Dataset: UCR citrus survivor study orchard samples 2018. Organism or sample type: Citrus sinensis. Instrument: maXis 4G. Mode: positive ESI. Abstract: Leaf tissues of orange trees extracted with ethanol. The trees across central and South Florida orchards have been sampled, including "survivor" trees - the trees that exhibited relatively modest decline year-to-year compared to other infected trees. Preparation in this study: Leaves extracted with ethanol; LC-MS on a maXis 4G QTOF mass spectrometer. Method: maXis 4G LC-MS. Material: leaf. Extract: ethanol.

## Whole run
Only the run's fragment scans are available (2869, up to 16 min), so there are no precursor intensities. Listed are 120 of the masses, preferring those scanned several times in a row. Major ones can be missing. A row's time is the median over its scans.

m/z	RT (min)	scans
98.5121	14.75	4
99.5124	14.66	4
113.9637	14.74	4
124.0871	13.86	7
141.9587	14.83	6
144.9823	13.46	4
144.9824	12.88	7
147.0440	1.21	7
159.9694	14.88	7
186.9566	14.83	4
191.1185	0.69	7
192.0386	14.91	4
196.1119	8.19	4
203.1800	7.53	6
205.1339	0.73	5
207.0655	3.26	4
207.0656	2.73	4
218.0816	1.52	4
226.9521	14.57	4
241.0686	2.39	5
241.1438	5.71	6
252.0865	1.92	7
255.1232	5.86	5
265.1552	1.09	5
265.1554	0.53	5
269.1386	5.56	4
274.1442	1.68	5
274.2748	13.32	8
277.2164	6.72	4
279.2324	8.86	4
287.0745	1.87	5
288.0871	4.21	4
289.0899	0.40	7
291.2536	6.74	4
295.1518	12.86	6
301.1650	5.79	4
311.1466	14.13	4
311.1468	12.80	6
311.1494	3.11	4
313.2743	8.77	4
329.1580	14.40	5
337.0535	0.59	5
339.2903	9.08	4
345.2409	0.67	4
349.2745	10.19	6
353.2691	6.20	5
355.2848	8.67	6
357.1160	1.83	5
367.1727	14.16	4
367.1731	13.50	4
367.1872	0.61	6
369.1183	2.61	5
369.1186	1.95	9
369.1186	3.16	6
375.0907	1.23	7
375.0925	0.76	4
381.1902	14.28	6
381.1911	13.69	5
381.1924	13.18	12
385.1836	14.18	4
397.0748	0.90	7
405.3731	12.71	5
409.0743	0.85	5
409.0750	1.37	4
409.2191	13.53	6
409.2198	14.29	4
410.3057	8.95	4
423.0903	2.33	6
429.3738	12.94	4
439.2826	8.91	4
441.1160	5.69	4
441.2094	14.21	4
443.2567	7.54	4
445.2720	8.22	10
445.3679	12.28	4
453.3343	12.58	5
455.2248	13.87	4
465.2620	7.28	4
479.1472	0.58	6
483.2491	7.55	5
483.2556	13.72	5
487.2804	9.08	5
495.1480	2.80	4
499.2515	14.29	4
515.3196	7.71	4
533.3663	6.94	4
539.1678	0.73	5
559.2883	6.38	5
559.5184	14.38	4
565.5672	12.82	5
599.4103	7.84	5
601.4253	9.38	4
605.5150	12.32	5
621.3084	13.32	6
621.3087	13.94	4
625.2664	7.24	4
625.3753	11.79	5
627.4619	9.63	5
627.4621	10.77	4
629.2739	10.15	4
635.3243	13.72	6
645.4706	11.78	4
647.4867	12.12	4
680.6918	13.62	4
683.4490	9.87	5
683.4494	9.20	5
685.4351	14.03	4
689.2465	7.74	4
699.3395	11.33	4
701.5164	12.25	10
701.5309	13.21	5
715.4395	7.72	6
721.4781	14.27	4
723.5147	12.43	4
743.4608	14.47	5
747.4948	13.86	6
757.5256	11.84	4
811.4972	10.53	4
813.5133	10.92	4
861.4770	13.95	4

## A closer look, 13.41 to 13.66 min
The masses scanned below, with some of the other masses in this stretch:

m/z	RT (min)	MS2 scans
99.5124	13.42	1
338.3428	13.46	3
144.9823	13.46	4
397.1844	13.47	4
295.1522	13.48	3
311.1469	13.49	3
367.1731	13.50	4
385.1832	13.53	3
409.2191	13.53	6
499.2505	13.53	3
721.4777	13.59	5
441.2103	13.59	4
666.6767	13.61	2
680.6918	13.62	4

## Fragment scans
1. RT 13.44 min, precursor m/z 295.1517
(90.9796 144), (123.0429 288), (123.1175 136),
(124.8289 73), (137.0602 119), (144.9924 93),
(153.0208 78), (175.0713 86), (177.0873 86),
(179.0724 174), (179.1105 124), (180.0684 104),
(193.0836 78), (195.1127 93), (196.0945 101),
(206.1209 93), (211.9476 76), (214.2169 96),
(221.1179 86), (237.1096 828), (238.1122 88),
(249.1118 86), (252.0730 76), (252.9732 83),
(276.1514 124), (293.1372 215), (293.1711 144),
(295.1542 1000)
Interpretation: Fragments with one fitting formula: 123.1175 C9H15+.

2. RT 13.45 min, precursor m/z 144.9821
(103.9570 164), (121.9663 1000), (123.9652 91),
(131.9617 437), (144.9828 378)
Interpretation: Reads as inorganic or metal-containing ion. Confidence 0.80.

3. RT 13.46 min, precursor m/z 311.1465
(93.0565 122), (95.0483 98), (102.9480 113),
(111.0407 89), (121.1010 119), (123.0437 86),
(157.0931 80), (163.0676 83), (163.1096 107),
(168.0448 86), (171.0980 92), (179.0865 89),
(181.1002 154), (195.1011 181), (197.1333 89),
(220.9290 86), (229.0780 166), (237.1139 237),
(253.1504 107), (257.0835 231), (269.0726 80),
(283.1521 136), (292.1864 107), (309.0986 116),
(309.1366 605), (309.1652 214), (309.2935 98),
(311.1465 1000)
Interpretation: Best ion formula, uncertain: C14H24NaO6+. This scan alone may not settle the call.

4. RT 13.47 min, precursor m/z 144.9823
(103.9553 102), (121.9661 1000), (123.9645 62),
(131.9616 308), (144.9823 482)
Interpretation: Reads as inorganic or metal-containing ion. Confidence 0.80.

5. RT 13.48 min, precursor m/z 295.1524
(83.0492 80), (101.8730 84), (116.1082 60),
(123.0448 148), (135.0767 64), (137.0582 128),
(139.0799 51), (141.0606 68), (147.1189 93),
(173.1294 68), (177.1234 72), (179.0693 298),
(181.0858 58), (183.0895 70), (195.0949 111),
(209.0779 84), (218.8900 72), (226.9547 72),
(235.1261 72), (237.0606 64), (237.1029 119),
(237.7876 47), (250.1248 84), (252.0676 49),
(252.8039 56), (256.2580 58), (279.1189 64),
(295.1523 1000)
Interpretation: Best ion formula, uncertain: C14H24NaO5+. This scan alone may not settle the call.

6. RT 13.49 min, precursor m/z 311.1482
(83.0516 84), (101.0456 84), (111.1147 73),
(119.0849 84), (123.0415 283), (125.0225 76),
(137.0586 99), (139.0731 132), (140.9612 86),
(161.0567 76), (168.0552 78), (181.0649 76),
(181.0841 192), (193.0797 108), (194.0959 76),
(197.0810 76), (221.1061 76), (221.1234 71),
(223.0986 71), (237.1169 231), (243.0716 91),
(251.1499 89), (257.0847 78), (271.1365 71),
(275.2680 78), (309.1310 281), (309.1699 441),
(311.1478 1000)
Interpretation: Best ion formula, uncertain: C14H24NaO6+. This scan alone may not settle the call.

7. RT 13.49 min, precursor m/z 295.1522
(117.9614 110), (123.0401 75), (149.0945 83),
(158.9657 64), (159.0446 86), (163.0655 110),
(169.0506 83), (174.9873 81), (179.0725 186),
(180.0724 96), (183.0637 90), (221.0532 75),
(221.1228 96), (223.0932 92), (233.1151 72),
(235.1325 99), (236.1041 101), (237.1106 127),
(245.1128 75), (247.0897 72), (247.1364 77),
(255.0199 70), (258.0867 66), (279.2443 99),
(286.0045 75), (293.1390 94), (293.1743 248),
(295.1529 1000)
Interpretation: Best ion formula, uncertain: C14H24NaO5+. This scan alone may not settle the call.

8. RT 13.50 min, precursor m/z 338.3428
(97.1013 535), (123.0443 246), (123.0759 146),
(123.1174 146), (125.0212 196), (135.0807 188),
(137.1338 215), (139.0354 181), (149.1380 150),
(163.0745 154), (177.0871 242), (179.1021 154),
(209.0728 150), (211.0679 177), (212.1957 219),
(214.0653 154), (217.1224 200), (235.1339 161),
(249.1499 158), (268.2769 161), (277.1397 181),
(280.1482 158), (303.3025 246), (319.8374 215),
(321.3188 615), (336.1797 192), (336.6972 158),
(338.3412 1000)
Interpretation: Best ion formula, uncertain: C22H44NO+. This scan alone may not settle the call. Much of the strong signal is not assigned to this ion.

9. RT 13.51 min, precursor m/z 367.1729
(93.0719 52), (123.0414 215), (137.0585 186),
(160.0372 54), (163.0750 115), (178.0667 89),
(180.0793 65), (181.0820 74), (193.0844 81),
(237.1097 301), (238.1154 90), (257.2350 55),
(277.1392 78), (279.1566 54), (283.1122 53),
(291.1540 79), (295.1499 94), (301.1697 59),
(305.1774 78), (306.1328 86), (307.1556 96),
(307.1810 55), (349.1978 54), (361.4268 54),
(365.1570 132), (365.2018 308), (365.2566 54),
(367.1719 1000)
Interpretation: Best ion formula, uncertain: C17H28NaO7+. This spectrum alone may not be enough to confirm it.

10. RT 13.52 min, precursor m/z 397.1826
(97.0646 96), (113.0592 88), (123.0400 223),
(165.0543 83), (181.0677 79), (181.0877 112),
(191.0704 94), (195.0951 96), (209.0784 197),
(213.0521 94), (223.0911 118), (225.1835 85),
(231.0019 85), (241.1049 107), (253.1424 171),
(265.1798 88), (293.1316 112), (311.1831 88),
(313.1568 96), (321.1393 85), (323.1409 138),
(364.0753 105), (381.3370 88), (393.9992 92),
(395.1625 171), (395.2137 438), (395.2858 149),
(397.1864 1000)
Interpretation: Losses from the precursor: C3H2O3 to 311.1831. Fragments with one fitting formula: 97.0646 C6H9O+.

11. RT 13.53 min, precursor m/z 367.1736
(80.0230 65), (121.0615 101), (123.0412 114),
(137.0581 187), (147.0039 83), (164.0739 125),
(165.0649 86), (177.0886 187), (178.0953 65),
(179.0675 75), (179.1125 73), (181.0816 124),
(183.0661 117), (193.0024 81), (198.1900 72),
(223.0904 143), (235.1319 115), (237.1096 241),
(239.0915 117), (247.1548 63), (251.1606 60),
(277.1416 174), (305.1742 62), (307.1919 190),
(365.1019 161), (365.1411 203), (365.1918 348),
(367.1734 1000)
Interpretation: Best ion formula, uncertain: C17H28NaO7+. This spectrum alone may not be enough to confirm it.

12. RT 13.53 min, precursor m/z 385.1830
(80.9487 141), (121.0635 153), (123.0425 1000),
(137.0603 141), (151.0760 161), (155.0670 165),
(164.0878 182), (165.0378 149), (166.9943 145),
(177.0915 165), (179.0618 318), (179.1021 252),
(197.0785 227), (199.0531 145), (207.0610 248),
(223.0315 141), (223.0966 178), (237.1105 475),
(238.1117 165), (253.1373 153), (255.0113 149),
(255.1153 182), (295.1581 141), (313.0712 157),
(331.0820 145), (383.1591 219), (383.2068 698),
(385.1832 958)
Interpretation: Fragments with one fitting formula: 151.0760 C9H11O2+, 137.0603 C8H9O2+.

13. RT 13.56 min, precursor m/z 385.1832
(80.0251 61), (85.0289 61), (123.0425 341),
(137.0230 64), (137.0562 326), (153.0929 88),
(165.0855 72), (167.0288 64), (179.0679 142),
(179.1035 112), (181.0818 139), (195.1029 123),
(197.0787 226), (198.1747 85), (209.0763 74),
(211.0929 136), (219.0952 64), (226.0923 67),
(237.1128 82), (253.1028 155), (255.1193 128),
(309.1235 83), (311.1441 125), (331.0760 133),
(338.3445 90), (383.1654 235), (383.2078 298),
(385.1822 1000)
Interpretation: Fragments with one fitting formula: 85.0289 C4H5O2+.

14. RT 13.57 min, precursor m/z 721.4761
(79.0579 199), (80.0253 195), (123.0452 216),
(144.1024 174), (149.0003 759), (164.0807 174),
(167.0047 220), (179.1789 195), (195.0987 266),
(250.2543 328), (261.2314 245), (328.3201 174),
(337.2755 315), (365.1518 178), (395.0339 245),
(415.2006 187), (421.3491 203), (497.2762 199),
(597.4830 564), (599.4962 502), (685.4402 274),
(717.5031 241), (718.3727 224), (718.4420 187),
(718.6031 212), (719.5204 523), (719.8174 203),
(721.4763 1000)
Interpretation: Best ion formula, uncertain: C39H71NaO8P+. This scan alone may not settle the call.

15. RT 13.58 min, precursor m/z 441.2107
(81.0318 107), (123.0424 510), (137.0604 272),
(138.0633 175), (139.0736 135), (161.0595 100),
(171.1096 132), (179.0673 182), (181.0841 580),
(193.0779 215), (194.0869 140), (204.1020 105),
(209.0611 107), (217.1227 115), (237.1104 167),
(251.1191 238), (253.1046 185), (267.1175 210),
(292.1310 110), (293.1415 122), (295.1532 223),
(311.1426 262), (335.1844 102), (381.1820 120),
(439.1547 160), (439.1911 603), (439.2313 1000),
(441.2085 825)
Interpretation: Losses from the precursor: C6H10O4 to 295.1532. Fragments with one fitting formula: 137.0604 C8H9O2+.

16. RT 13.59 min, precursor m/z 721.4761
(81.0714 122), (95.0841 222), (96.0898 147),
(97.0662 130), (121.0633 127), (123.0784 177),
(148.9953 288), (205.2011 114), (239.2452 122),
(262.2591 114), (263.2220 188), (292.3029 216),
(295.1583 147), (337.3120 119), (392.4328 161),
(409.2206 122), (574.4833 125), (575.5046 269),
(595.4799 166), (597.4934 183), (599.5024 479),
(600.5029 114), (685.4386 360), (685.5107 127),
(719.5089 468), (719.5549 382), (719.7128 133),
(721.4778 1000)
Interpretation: Best ion formula, uncertain: C39H71NaO8P+. This scan alone may not settle the call.

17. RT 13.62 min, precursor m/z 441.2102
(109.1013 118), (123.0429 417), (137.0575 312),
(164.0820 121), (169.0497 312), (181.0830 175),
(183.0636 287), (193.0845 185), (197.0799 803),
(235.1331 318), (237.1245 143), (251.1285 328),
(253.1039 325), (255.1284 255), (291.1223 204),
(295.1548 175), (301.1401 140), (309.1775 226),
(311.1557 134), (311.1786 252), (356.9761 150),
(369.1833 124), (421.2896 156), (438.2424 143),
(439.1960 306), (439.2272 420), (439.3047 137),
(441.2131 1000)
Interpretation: Fragments with one fitting formula: 169.0497 C8H9O4+, 109.1013 C8H13+.

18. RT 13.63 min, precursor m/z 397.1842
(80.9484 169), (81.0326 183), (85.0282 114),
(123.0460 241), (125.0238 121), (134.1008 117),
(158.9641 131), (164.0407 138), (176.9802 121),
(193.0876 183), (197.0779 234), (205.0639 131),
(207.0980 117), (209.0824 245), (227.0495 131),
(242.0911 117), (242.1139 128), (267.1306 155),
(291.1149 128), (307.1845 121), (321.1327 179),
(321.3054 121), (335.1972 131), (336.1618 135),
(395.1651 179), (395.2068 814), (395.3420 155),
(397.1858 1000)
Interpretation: Best ion formula, uncertain: C18H30NaO8+. This scan alone may not settle the call.

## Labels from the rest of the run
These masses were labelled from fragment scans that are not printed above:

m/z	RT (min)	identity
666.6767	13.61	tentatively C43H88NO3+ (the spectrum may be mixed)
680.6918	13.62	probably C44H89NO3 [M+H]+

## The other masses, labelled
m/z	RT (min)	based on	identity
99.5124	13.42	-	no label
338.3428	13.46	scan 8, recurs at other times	tentatively C22H44NO+ (the spectrum may be mixed) (perhaps background, or a peak's tail)
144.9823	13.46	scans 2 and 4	probably an inorganic or metal-containing ion
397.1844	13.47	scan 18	tentatively C18H30NaO8+
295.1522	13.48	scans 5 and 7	tentatively C14H24NaO5+
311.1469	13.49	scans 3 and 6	tentatively C14H24NaO6+
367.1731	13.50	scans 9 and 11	tentatively C17H28NaO7+
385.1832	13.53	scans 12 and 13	no label
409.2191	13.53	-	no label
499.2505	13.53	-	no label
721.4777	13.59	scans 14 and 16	tentatively C39H71NaO8P+
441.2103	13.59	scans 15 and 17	no label